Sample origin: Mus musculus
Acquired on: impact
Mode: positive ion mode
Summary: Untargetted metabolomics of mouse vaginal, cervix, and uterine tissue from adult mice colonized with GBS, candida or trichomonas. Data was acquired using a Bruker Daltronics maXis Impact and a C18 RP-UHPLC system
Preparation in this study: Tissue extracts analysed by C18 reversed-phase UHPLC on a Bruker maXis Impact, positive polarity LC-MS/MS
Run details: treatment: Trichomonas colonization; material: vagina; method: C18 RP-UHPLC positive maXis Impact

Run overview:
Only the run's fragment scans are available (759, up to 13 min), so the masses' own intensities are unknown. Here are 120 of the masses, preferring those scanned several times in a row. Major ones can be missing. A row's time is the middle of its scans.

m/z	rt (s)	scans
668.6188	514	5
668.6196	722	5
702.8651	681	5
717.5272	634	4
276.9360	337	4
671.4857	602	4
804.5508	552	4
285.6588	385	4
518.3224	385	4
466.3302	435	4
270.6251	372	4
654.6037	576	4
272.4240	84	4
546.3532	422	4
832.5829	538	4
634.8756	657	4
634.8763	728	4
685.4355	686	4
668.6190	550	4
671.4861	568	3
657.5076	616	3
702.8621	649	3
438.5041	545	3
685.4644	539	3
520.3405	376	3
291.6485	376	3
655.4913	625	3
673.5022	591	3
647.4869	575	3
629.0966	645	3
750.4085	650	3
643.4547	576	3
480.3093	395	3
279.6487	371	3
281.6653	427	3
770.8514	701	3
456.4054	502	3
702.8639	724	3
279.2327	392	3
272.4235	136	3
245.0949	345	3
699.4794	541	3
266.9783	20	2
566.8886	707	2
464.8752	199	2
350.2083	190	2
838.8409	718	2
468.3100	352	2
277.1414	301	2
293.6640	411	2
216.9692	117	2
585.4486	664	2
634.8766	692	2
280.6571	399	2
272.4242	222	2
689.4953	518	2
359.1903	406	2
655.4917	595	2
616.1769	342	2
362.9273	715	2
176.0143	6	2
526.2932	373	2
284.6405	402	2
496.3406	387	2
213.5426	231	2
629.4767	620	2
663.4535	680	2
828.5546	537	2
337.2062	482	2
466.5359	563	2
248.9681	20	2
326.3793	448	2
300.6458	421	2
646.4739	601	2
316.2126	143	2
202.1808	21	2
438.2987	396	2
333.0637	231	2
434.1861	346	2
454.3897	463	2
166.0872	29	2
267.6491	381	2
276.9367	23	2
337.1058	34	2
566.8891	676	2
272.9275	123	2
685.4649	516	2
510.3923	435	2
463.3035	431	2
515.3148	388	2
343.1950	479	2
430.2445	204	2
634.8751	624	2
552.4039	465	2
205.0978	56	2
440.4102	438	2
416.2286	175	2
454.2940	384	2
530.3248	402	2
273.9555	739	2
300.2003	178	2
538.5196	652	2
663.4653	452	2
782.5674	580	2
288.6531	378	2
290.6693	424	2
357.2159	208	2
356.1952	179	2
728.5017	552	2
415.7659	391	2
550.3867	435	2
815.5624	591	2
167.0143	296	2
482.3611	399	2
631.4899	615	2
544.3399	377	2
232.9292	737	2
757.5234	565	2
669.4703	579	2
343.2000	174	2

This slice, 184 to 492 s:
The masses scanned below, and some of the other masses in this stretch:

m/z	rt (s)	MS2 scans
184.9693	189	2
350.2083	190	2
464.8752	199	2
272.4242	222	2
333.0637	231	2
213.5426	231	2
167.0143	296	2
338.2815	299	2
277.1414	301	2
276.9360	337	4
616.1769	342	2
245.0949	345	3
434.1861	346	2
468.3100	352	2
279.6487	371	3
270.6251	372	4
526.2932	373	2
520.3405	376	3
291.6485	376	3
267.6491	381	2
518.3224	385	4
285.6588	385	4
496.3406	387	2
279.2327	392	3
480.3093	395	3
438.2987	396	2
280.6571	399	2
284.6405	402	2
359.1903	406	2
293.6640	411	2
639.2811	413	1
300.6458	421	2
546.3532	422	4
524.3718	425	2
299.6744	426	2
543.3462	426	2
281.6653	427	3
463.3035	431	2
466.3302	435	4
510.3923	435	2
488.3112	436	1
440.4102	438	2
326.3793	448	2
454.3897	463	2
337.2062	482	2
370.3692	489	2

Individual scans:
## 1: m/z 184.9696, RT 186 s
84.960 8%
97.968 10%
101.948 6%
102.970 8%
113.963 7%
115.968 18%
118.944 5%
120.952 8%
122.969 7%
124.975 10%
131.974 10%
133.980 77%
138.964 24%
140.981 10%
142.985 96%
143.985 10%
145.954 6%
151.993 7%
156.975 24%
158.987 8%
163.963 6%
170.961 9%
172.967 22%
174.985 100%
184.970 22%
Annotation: Reads as inorganic or metal-containing ion.

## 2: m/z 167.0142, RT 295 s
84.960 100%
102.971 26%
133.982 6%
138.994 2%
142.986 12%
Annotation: Reads as inorganic or metal-containing ion.

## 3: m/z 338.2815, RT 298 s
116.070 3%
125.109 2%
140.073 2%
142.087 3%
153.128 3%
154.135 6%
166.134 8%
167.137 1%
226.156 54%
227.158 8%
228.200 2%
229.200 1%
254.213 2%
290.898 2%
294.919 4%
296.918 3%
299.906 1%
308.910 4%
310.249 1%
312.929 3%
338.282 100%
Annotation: Best ion formula, uncertain: C19H36N3O2+.
Annotated peaks:
- 116.070 C5H10NO2+
- 142.087 C7H12NO2+
- 153.128 C10H17O+
- 154.135 C8H16N3+
- 166.134 C9H16N3+
- 226.156 C11H20N3O2+
- 254.213 C15H28NO2+ (loss of C4H8N2)
- 338.282 C19H36N3O2+ precursor

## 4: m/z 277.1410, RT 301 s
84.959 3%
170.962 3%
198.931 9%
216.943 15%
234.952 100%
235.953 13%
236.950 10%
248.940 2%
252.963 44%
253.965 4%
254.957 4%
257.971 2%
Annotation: Reads as inorganic or metal-containing ion.

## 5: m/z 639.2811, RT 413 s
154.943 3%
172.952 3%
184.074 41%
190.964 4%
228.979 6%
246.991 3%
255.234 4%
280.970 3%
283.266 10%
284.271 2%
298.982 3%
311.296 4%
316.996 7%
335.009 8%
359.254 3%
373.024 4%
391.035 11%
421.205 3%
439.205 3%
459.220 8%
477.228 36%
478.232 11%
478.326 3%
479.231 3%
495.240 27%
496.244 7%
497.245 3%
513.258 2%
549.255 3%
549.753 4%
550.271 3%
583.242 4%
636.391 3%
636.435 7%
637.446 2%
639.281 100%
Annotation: Precursor loses C6H10O5 to 477.228, C6H12O6 to 459.220.

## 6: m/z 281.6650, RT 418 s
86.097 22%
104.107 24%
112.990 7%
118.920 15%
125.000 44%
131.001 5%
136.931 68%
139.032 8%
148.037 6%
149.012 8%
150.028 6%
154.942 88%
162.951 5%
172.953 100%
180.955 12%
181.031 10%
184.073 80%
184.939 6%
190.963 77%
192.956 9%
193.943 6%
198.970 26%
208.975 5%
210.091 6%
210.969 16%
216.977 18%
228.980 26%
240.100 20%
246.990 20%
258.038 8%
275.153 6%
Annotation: Reads as inorganic or metal-containing ion. This scan alone may not settle the call.

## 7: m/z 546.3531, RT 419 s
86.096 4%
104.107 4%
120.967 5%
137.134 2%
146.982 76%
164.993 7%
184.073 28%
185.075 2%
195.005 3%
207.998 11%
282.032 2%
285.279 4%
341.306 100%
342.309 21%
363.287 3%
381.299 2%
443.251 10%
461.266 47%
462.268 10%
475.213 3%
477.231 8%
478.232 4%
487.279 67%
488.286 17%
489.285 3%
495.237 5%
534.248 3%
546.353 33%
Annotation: Likely the lipid LPC 18:0 (C26H54NO7P, [M+Na]+).
Annotated peaks:
- 86.096 C5H12N+
- 104.107 C5H14NO+
- 146.982 C2H5NaO4P+
- 164.993 C2H7NaO5P+
- 341.306 C21H41O3+
- 461.266 C21H43NaO7P+ (loss of C5H11N)
- 546.353 C26H54NNaO7P+ precursor

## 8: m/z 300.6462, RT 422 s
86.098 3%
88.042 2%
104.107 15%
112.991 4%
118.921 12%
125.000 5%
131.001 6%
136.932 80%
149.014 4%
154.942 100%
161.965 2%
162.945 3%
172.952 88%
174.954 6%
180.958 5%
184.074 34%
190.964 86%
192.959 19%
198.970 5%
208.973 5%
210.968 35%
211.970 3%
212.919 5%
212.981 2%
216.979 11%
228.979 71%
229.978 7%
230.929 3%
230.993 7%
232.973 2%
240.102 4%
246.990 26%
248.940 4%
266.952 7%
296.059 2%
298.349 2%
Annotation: Reads as inorganic or metal-containing ion.

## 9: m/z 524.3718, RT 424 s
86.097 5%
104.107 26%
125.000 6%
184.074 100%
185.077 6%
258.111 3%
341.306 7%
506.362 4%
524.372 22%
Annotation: Elutes with scan 7, and together they fit one molecule, C26H54NO7P, as [M+Na]+ there and [M+H]+ here. [M+H]+ of LPC 18:0, C26H54NO7P (rule-based lipid annotation). Branching and the place of the chain on the backbone are not determined.
Annotated peaks:
- 86.097 C5H12N+
- 104.107 C5H14NO+
- 125.000 C2H6O4P+
- 184.074 C5H15NO4P+
- 341.306 C21H41O3+
- 506.362 C26H53NO6P+ (loss of H2O)
- 524.372 C26H55NO7P+ precursor

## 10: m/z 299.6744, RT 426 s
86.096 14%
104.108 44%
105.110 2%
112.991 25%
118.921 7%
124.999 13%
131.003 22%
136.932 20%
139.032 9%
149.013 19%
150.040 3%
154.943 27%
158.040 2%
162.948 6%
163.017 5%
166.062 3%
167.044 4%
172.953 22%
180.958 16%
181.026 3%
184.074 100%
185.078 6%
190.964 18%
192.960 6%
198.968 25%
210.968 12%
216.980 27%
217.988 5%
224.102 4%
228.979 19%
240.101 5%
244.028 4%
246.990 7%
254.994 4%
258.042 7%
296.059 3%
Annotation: Unknown.

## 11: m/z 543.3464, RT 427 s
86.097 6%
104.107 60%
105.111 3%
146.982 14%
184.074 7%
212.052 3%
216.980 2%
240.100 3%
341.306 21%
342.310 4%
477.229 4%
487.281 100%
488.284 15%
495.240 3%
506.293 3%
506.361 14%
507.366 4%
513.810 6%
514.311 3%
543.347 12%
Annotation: Not annotated.

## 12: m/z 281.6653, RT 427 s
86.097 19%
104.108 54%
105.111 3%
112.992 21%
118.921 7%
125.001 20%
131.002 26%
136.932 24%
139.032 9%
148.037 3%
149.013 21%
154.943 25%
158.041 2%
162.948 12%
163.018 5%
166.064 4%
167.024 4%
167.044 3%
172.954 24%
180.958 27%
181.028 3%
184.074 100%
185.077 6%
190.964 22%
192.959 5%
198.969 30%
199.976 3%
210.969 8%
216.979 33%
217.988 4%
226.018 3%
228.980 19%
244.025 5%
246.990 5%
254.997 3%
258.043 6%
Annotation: No annotation.

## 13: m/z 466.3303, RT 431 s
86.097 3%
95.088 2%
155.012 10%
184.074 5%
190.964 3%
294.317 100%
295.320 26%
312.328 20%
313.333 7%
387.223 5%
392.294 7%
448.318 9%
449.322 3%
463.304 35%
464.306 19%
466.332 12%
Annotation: Likely the lipid LPE O-18:1 (C23H48NO6P, [M+H]+). This scan alone may not settle the call.
Annotated peaks:
- 184.074 C5H15NO4P+
- 294.317 C20H40N+
- 312.328 C20H42NO+
- 392.294 C20H43NO4P+ (loss of C3H6O2)
- 466.332 C23H49NO6P+ precursor

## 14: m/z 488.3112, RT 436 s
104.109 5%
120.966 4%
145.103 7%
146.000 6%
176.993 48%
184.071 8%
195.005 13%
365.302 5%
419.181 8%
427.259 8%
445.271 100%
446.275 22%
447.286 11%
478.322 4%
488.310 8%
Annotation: Elutes with scan 13, and together they fit one molecule, C23H48NO6P, as [M+H]+ there and [M+Na]+ here. Likely the lipid LPE O-18:1 (C23H48NO6P, [M+Na]+).
Annotated peaks:
- 145.103 C11H13+
- 176.993 C3H7NaO5P+
- 195.005 C3H9NaO6P+
- 427.259 C21H41NaO5P+ (loss of C2H7NO)
- 445.271 C21H43NaO6P+ (loss of C2H5N)
- 447.286 C21H45NaO6P+ (loss of C2H3N)
- 488.310 C23H48NNaO6P+ precursor

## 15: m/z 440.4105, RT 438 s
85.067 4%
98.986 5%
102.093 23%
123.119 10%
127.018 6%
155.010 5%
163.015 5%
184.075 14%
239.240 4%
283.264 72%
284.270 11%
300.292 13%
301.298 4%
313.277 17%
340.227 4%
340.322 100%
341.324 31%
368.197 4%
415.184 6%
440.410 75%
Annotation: C27H54NO3+; most likely C27H53NO3 as [M+H]+. No structure assigned. Class: Fatty Acyls. This scan alone may not settle the call.
Annotated peaks:
- 283.264 C18H35O2+
- 300.292 C18H38NO2+
- 340.322 C21H42NO2+
- 440.410 C27H54NO3+ precursor
Candidates for C27H53NO3 [M+H]+, with the chance of each:
- CCCCCCCCCCCCCCCC(=O)OCCN1C(C)(C)CC(O)CC1(C)C (in silico): 19%
- not listed: 81%

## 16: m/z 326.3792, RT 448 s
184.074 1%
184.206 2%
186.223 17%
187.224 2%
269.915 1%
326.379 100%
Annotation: Likely Didecyl-dimethylammonium, CCCCCCCCCC[N+](C)(C)CCCCCCCCCC or a close isomer (C22H48N, [M]+). Class: Organonitrogen compounds. This scan alone may not settle the call.
Annotated peaks:
- 186.223 C12H28N+
- 326.379 C22H48N+ precursor

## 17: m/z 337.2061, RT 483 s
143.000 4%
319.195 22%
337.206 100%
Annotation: Best ion formula, uncertain: C19H30ClN2O+. This scan alone may not settle the call.
Annotated peaks:
- 319.195 C19H28ClN2+ (loss of H2O)
- 337.206 C19H30ClN2O+ precursor
Candidates for C19H29ClN2O [M+H]+, with the chance of each:
- CN1CCN(CC(c2cccc(Cl)c2)C2(O)CCCCC2)CC1: 33%
- not listed: 67%

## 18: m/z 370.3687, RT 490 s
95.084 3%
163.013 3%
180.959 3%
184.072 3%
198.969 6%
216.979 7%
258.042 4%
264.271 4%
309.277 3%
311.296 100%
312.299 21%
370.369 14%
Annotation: Ion formula C23H48NO2+; adduct and structure open. This scan alone may not settle the call.
Annotated peaks:
- 311.296 C20H39O2+ (loss of C3H9N)
- 370.369 C23H48NO2+ precursor

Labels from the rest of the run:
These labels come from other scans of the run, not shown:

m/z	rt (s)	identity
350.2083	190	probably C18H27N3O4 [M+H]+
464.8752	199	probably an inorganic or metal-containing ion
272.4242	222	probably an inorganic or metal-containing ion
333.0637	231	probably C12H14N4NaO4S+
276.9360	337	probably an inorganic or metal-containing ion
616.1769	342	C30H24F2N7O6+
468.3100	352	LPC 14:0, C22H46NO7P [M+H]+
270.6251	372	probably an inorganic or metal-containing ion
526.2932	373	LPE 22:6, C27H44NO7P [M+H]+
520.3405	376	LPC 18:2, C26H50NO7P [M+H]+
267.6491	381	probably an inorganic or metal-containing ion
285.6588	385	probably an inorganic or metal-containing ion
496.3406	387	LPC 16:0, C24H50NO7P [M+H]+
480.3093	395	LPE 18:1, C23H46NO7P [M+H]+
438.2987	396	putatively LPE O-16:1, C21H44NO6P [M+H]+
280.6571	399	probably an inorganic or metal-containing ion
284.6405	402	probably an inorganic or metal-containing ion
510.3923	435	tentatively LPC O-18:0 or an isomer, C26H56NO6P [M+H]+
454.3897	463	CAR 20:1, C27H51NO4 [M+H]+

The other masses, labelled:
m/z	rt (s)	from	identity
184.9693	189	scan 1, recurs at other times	probably an inorganic or metal-containing ion (perhaps background, or a peak's tail)
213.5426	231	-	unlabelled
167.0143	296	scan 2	probably an inorganic or metal-containing ion
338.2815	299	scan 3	tentatively C19H36N3O2+
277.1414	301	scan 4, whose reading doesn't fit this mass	unlabelled
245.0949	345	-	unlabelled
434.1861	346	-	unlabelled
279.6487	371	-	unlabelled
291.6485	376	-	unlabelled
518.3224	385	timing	probably [M+Na]+ of the molecule that gives 496.3406 (LPC 16:0)
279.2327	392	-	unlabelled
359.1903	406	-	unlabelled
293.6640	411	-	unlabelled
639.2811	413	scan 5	unlabelled
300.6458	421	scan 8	probably an inorganic or metal-containing ion
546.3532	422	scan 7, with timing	probably [M+Na]+ of the molecule that gives 524.3718 (LPC 18:0)
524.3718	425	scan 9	LPC 18:0, C26H54NO7P [M+H]+
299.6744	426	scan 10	unlabelled
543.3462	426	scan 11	unlabelled
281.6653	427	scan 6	probably an inorganic or metal-containing ion
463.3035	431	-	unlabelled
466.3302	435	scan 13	likely LPE O-18:1, C23H48NO6P [M+H]+
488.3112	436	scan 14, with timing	probably [M+Na]+ of the molecule that gives 466.3302 (likely LPE O-18:1)
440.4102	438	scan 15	probably C27H53NO3 [M+H]+
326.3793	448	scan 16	likely Didecyl-dimethylammonium or an isomer, C22H48N [M]+, usually a lab contaminant
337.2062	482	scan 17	tentatively C19H30ClN2O+
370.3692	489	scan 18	probably C23H48NO2+

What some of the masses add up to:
- At 387 s, 2 masses probably come from one molecule, LPC 16:0 (C24H50NO7P): 496.3406 [M+H]+ and 518.3224 [M+Na]+.
- At 425 s, 2 masses probably come from one molecule, LPC 18:0 (C26H54NO7P): 524.3718 [M+H]+ and 546.3532 [M+Na]+.
- At 435 s, 2 masses probably come from one molecule, likely LPE O-18:1 (C23H48NO6P): 466.3302 [M+H]+ and 488.3112 [M+Na]+.